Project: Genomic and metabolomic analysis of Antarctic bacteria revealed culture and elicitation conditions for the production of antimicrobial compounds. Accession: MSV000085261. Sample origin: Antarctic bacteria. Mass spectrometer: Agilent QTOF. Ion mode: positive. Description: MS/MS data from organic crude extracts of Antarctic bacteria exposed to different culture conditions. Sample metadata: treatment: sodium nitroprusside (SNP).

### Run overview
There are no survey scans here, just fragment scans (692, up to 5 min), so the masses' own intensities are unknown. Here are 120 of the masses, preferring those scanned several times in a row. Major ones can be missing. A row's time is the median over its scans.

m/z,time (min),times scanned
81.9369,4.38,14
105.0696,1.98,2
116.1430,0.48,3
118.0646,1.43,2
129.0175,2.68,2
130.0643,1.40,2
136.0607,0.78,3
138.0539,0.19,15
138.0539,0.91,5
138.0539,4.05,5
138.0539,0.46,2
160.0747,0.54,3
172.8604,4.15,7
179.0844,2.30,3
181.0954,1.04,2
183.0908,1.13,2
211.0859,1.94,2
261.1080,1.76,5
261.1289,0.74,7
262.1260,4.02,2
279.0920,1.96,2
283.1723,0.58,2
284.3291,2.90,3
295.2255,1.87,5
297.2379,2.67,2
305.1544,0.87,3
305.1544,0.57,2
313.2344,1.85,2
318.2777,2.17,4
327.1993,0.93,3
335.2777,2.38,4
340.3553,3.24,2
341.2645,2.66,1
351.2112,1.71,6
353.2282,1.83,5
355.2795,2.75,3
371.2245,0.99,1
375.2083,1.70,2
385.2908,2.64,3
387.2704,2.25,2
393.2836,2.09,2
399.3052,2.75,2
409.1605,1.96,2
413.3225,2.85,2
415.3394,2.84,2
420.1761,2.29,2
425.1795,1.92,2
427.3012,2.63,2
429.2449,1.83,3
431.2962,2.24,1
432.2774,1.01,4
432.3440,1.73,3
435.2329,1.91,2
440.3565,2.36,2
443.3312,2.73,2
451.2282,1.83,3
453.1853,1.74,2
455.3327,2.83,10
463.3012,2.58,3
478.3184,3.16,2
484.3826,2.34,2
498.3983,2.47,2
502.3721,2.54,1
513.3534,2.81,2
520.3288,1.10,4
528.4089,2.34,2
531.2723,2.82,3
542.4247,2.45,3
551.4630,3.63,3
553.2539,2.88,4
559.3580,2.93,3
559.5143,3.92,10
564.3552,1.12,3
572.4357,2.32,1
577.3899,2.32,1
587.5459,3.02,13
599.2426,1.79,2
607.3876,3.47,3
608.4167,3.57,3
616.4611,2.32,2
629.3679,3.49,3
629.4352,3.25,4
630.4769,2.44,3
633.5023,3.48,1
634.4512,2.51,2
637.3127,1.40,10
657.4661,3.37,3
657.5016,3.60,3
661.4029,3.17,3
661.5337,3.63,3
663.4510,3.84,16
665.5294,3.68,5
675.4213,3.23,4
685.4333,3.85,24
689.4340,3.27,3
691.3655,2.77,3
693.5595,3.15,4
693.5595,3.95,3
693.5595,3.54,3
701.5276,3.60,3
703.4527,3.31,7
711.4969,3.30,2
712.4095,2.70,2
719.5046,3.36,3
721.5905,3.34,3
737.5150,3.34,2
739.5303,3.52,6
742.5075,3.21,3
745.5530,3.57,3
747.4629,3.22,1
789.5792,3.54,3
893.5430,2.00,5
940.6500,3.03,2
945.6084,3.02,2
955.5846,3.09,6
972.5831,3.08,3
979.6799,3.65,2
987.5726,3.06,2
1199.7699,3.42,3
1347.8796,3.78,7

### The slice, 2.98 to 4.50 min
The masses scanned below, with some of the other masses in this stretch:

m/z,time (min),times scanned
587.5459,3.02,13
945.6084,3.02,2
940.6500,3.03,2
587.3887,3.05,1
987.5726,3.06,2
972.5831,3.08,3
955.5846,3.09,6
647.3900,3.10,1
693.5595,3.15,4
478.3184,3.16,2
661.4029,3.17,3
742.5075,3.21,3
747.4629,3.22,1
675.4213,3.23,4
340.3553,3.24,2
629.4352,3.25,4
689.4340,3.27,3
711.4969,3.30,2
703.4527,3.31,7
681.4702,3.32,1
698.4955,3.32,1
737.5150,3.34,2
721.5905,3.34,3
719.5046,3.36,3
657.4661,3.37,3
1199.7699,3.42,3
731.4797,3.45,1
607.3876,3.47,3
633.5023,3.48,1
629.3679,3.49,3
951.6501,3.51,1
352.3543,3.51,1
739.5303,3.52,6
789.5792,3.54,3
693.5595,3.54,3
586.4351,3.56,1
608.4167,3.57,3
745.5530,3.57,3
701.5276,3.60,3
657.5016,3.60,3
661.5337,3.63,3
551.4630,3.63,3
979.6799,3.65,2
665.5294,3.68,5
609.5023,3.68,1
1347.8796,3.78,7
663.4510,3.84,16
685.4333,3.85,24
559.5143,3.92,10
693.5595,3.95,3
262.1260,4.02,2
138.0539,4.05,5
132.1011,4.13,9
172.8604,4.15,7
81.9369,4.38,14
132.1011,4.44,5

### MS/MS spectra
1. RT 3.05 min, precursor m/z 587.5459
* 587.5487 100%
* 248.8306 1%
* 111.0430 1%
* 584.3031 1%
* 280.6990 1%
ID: Tentative composition C36H72N2NaO2+. Another ion of the same compound would help confirm this.

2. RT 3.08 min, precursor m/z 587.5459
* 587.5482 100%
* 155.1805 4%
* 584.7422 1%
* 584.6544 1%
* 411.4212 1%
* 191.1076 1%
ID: C36H72N2NaO2+; most likely C36H72N2O2 as [M+Na]+. No structure assigned. Another ion of the same compound would help confirm this. Confidence 0.91.
Annotated peaks: m/z 587.5482 C36H72N2NaO2+ precursor | m/z 411.4212 C27H55O2+ | m/z 155.1805 C11H23+

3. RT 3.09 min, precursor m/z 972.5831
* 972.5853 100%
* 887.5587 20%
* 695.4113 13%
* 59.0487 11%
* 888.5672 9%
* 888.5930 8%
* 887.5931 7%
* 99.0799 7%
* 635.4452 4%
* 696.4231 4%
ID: Fragments with one fitting formula: 59.0487 C3H7O+.

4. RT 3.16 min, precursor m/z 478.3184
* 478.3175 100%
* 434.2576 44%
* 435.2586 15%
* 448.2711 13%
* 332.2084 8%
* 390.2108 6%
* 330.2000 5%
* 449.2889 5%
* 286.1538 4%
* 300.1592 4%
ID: C33H40N3+; most likely C33H39N3 as [M+H]+. No structure assigned. Confidence 0.80.
Annotated peaks: m/z 478.3175 C33H40N3+ precursor | m/z 448.2711 C31H34N3+ (loss of C2H6) | m/z 434.2576 C30H32N3+ (loss of C3H8) | m/z 332.2084 C22H26N3+
Structure candidates, most likely first: CCN=C1C=CC(=C(c2ccc(N(CC)CC)cc2)c2ccc(N(CC)CC)cc2)c2ccccc21 as [M+H]+ 0.39 | cascade blue, CCNc1cc(C(=C2C=CC(=[N+](CC)CC)C=C2)c2ccc(N(CC)CC)cc2)cc2ccccc12 as [M]+ 0.18 | not listed 0.43

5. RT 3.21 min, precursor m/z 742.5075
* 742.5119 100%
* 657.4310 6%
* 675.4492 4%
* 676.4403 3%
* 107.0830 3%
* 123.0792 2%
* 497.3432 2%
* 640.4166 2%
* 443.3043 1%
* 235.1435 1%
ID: Tentative composition C40H72NO11+. A better scan would help confirm this. Confidence 0.81.
Annotated peaks: m/z 742.5119 C40H72NO11+ precursor | m/z 676.4403 C38H62NO9+ | m/z 675.4492 C39H63O9+ | m/z 657.4310 C39H61O8+ | m/z 640.4166 C38H58NO7+ | m/z 497.3432 C28H49O7+ | m/z 123.0792 C8H11O+

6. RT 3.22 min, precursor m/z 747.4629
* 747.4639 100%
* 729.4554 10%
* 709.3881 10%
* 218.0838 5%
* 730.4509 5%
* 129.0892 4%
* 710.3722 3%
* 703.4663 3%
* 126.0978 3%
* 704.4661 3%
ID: Composition C40H68NaO11+; not identified further. A better scan would help confirm this.

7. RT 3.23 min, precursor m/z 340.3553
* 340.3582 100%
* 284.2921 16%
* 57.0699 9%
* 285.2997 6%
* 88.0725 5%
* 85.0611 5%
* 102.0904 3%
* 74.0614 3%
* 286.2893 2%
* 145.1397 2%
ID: C22H46NO+; most likely C22H45NO as [M+H]+. No structure assigned. Confidence 0.95.
Annotated peaks: m/z 340.3582 C22H46NO+ precursor | m/z 284.2921 C18H38NO+ (loss of C4H8) | m/z 102.0904 C5H12NO+ | m/z 74.0614 C3H8NO+ | m/z 57.0699 C4H9+

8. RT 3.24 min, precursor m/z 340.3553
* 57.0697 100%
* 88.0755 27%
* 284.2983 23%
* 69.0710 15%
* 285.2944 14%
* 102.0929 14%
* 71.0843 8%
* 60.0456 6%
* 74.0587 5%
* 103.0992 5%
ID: C22H46NO+; most likely C22H45NO as [M+H]+. No structure assigned. Confidence 0.94.
Annotated peaks: m/z 88.0755 C4H10NO+ | m/z 74.0587 C3H8NO+ | m/z 71.0843 C5H11+ | m/z 69.0710 C5H9+ | m/z 60.0456 C2H6NO+ | m/z 57.0697 C4H9+

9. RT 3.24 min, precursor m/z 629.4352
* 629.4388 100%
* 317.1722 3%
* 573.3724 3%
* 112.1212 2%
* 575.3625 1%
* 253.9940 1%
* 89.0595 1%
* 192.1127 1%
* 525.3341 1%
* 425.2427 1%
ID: Losses from the precursor: C4H8 to 573.3724. Fragments with one fitting formula: 89.0595 C4H9O2+. Possible markers: 89.0595 (polyethylene glycol unit).

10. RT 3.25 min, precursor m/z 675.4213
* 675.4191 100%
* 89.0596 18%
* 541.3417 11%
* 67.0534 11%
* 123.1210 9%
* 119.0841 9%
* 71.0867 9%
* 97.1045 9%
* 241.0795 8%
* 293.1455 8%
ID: C40H60NaO7+; most likely C40H60O7 as [M+Na]+. No structure assigned. A better scan would help confirm this. Confidence 0.71.
Annotated peaks: m/z 675.4191 C40H60NaO7+ precursor | m/z 71.0867 C5H11+ | m/z 67.0534 C5H7+

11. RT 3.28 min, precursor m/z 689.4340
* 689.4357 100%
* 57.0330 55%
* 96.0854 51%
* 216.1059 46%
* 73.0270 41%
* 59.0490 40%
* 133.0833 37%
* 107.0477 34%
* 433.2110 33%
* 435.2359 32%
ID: Fragments with one fitting formula: 73.0270 C3H5O2+, 59.0490 C3H7O+, 57.0330 C3H5O+.

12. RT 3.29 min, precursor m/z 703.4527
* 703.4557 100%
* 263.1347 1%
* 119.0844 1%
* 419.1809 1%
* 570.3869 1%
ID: C42H64NaO7+; most likely C42H64O7 as [M+Na]+. No structure assigned. A better scan would help confirm this. Confidence 0.78.
Annotated peaks: m/z 703.4557 C42H64NaO7+ precursor | m/z 419.1809 C24H28NaO5+ | m/z 119.0844 C9H11+
Structure candidates for C42H64O7 [M+Na]+, most likely first: CCCCCCCCCCCCCCCCCC(=O)OCC(O)C1OC(c2ccc(C)c(C)c2)OC2COC(c3ccc(C)c(C)c3)OC21 0.35 | not listed 0.65

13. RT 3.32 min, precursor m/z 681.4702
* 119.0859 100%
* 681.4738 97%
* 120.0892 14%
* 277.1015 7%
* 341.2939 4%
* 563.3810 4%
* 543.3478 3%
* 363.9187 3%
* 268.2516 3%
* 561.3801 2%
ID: Elutes with scan 12, and the two masses fit one molecule, C42H64O7, as [M+Na]+ there and [M+H]+ here. Going by this scan only: Tentative composition C35H70O10P+.
Annotated peaks: m/z 681.4738 C35H70O10P+ precursor | m/z 119.0859 C9H11+

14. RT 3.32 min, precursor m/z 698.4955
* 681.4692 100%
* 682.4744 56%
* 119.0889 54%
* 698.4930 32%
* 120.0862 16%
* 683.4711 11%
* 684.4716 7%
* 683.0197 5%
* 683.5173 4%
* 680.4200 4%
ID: Comes out with scan 12, and together they fit one molecule, C42H64O7, as [M+Na]+ there and [M+NH4]+ here. The ion is then C42H68NO7+.
Annotated peaks: m/z 698.4930 C42H68NO7+ precursor | m/z 681.4692 C42H65O7+ (loss of NH3)

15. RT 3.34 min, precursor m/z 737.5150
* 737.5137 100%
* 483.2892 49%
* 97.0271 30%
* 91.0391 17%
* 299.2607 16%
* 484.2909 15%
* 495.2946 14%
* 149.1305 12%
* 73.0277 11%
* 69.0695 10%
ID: Fragments with one fitting formula: 73.0277 C3H5O2+, 69.0695 C5H9+.

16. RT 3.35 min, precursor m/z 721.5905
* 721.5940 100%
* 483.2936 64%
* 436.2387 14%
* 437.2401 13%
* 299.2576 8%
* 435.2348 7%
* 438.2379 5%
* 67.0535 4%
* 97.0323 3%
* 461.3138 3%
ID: Tentative composition C51H77O2+. A better scan would help confirm this.

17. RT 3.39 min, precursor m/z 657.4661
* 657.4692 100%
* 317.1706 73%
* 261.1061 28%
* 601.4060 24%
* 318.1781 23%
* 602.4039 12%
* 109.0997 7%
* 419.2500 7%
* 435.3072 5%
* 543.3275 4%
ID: Losses from the precursor: C4H8 to 601.4060.

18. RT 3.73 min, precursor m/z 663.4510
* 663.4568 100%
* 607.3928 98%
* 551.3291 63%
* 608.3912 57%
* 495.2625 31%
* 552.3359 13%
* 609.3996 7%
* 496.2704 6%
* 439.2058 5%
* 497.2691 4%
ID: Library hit: Tris(2,4-di-tert-butylphenyl)phosphate; C42H63O4P; [M+H]+; CC(C)(C)c1ccc(OP(=O)(Oc2ccc(C(C)(C)C)cc2C(C)(C)C)Oc2ccc(C(C)(C)C)cc2C(C)(C)C)c(C(C)(C)C)c1. Compound class: Organic acids and derivatives / Organic phosphoric acids and derivatives.
Annotated peaks: m/z 663.4568 C42H64O4P+ precursor | m/z 609.3996 C38H58O4P+ (loss of C4H6) | m/z 607.3928 C38H56O4P+ (loss of C4H8) | m/z 551.3291 C34H48O4P+ | m/z 495.2625 C30H40O4P+ | m/z 439.2058 C26H32O4P+

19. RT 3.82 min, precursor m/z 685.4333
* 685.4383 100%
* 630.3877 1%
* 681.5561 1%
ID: Elutes with scan 18, and the two masses fit one molecule, C42H63O4P, as [M+H]+ there and [M+Na]+ here. The ion is then C42H63NaO4P+.

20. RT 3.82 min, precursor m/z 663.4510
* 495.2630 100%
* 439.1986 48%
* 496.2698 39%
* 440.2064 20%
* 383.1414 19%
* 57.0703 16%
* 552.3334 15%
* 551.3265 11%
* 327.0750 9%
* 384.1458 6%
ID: Level 3: C42H63O4P | [M+H]+ | Tris(2,4-di-tert-butylphenyl)phosphate or isomer | CC(C)(C)c1cc(C(C)(C)C)ccc1OP(=O)(Oc1ccc(C(C)(C)C)cc1C(C)(C)C)Oc1ccc(C(C)(C)C)cc1C(C)(C)C. Class: Organic acids and derivatives > Organic phosphoric acids and derivatives.
Annotated peaks: m/z 551.3265 C34H48O4P+ | m/z 495.2630 C30H40O4P+ | m/z 383.1414 C22H24O4P+ | m/z 327.0750 C18H16O4P+

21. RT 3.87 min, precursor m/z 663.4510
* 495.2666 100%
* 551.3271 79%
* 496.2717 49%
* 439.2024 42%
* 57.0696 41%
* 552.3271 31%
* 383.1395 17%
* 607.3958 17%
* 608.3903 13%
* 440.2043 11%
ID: C42H63O4P, seen as [M+H]+. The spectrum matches Tris(2,4-di-tert-butylphenyl)phosphate, CC(C)(C)c1ccc(OP(=O)(Oc2ccc(C(C)(C)C)cc2C(C)(C)C)Oc2ccc(C(C)(C)C)cc2C(C)(C)C)c(C(C)(C)C)c1 (MSI level 2). Belongs to Organic phosphoric acids and derivatives.
Annotated peaks: m/z 551.3271 C34H48O4P+ | m/z 495.2666 C30H40O4P+ | m/z 439.2024 C26H32O4P+ | m/z 383.1395 C22H24O4P+

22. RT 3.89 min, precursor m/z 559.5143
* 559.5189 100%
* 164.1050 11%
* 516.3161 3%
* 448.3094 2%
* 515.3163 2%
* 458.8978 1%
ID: C34H68N2NaO2+; most likely C34H68N2O2 as [M+Na]+. No structure assigned. Another ion of the same compound would help confirm this. Confidence 0.93.

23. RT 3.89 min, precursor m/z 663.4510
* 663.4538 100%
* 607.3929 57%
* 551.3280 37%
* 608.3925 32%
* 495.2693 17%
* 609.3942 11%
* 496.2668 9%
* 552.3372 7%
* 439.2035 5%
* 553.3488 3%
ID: C42H63O4P, [M+H]+: Tris(2,4-di-tert-butylphenyl)phosphate or an isomer (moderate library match). CC(C)(C)c1ccc(OP(=O)(Oc2ccc(C(C)(C)C)cc2C(C)(C)C)Oc2ccc(C(C)(C)C)cc2C(C)(C)C)c(C(C)(C)C)c1. Class: Organic phosphoric acids and derivatives.
Annotated peaks: m/z 663.4538 C42H64O4P+ precursor | m/z 607.3929 C38H56O4P+ (loss of C4H8) | m/z 551.3280 C34H48O4P+ | m/z 495.2693 C30H40O4P+ | m/z 439.2035 C26H32O4P+

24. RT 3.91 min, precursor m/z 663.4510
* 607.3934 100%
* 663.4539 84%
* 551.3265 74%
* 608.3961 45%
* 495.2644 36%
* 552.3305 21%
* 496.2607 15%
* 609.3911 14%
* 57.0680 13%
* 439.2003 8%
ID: Tentative: Tris(2,4-di-tert-butylphenyl)phosphate (C42H63O4P, [M+H]+), CC(C)(C)c1ccc(OP(=O)(Oc2ccc(C(C)(C)C)cc2C(C)(C)C)Oc2ccc(C(C)(C)C)cc2C(C)(C)C)c(C(C)(C)C)c1, or a close isomer. (Organic acids and derivatives / Organic phosphoric acids and derivatives).
Annotated peaks: m/z 663.4539 C42H64O4P+ precursor | m/z 607.3934 C38H56O4P+ (loss of C4H8) | m/z 551.3265 C34H48O4P+ | m/z 495.2644 C30H40O4P+ | m/z 439.2003 C26H32O4P+

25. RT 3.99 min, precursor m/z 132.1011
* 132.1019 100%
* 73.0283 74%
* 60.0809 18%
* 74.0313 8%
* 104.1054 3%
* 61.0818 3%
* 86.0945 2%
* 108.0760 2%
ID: Composition C6H14NO2+; not identified further. Confidence 1.00.
Annotated peaks: m/z 132.1019 C6H14NO2+ precursor | m/z 104.1054 C5H14NO+ (loss of CO) | m/z 73.0283 C3H5O2+ (loss of C3H9N) | m/z 60.0809 C3H10N+ (loss of C3H4O2)
Structure candidates for C6H14NO2 [M]+, most likely first: 2-formyloxyethyl(trimethyl)azanium, C[N+](C)(C)CCOC=O 0.46 | not listed 0.54

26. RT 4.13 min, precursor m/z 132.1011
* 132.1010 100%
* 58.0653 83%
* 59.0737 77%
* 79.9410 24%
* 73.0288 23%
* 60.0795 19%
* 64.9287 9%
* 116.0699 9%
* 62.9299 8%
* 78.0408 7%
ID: Composition C6H14NO2+; not identified further. Confidence 1.00. Class: Organonitrogen compounds.
Annotated peaks: m/z 132.1010 C6H14NO2+ precursor | m/z 116.0699 C5H10NO2+ (loss of CH4) | m/z 73.0288 C3H5O2+ (loss of C3H9N) | m/z 58.0653 C3H8N+ (loss of C3H6O2)
Structure candidates for C6H13NO2 [M+H]+, most likely first: Beta-alanine betaine, C[N+](C)(C)CCC(=O)[O-] 0.51 | not listed 0.49

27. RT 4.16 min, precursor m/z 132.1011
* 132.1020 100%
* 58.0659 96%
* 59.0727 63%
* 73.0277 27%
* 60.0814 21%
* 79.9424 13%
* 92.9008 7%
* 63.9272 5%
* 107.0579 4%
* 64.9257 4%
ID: Composition C6H14NO2+; not identified further. Confidence 1.00. Class: Organonitrogen compounds.
Annotated peaks: m/z 132.1020 C6H14NO2+ precursor | m/z 73.0277 C3H5O2+ (loss of C3H9N) | m/z 60.0814 C3H10N+ (loss of C3H4O2) | m/z 58.0659 C3H8N+ (loss of C3H6O2)
Structure candidates for C6H13NO2 [M+H]+, most likely first: Beta-alanine betaine, C[N+](C)(C)CCC(=O)[O-] 0.52 | not listed 0.48

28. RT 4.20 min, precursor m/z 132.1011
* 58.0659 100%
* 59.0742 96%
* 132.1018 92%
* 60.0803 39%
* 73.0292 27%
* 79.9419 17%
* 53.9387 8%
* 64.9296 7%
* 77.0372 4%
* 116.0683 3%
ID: Composition C6H14NO2+; not identified further. Confidence 1.00. Class: Organonitrogen compounds.
Annotated peaks: m/z 132.1018 C6H14NO2+ precursor | m/z 73.0292 C3H5O2+ (loss of C3H9N) | m/z 58.0659 C3H8N+ (loss of C3H6O2)
Structure candidates for C6H13NO2 [M+H]+, most likely first: Beta-alanine betaine, C[N+](C)(C)CCC(=O)[O-] 0.52 | not listed 0.48

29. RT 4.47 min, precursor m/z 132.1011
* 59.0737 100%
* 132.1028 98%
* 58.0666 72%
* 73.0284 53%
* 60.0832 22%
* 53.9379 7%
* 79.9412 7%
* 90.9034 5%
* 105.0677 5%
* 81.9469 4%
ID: Composition C6H14NO2+; not identified further. Confidence 1.00. Class: Organonitrogen compounds.
Annotated peaks: m/z 132.1028 C6H14NO2+ precursor | m/z 73.0284 C3H5O2+ (loss of C3H9N) | m/z 58.0666 C3H8N+ (loss of C3H6O2)
Structure candidates for C6H13NO2 [M+H]+, most likely first: Beta-alanine betaine, C[N+](C)(C)CCC(=O)[O-] 0.52 | not listed 0.48

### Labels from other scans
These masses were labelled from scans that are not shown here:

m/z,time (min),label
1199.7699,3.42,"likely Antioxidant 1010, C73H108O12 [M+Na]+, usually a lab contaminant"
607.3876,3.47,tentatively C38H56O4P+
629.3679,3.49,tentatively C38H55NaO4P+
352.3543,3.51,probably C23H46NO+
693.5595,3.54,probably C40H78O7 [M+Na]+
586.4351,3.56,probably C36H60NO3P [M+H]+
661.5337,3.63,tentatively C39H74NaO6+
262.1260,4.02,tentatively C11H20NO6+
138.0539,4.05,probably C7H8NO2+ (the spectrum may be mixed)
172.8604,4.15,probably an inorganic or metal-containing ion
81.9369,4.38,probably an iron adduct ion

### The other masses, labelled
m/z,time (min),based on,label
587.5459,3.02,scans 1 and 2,probably C36H72N2O2 [M+Na]+
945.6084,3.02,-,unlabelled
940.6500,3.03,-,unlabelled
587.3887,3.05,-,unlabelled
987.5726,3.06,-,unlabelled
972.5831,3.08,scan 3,unlabelled
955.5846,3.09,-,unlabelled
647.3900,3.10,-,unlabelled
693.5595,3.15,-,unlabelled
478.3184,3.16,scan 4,probably C33H39N3 [M+H]+
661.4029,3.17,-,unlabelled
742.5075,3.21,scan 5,tentatively C40H72NO11+
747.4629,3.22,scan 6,probably C40H68NaO11+
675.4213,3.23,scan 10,probably C40H60O7 [M+Na]+
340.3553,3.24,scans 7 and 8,probably C22H45NO [M+H]+
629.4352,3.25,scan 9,unlabelled
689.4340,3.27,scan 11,unlabelled
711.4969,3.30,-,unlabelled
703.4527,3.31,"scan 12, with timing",probably [M+Na]+ of the molecule that gives 698.4955 (C42H64O7)
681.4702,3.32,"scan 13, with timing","tentatively C35H70O10P+, though it may just be [M+H]+ of the molecule that gives 698.4955 (C42H64O7)"
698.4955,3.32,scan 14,probably C42H64O7 [M+NH4]+
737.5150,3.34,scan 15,unlabelled
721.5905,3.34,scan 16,tentatively C51H77O2+
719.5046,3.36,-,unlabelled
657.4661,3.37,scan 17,unlabelled
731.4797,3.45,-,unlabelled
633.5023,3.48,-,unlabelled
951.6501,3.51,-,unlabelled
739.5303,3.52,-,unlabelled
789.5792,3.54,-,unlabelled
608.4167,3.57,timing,probably [M+Na]+ of the molecule that gives 586.4351 (C36H60NO3P)
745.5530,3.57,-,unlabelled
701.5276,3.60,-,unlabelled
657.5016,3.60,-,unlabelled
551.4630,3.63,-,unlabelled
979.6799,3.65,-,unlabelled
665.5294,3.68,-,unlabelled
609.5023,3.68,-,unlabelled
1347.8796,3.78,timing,"probably [2M+Na]+ of the molecule that gives 663.4510 (putatively Tris(2,4-di-tert-butylphenyl)phosphate), usually a lab contaminant"
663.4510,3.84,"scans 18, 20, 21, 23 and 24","putatively Tris(2,4-di-tert-butylphenyl)phosphate, C42H63O4P [M+H]+, usually a lab contaminant"
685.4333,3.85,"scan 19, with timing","probably [M+Na]+ of the molecule that gives 663.4510 (putatively Tris(2,4-di-tert-butylphenyl)phosphate), usually a lab contaminant"
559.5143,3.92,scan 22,probably C34H68N2O2 [M+Na]+
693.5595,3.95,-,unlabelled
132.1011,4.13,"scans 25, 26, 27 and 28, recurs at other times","C6H14NO2+ (perhaps background, or a peak's tail)"
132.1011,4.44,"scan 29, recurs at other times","C6H14NO2+ (perhaps background, or a peak's tail)"

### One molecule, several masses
- At 3.32 min, 2 masses probably come from one molecule, C42H64O7: 698.4955 [M+NH4]+ and 703.4527 [M+Na]+.
- At 3.56 min, 2 masses probably come from one molecule, C36H60NO3P: 586.4351 [M+H]+ and 608.4167 [M+Na]+.
- At 3.84 min, 3 masses probably come from one molecule, putatively Tris(2,4-di-tert-butylphenyl)phosphate (C42H63O4P), usually a lab contaminant: 663.4510 [M+H]+, 685.4333 [M+Na]+ and 1347.8796 [2M+Na]+.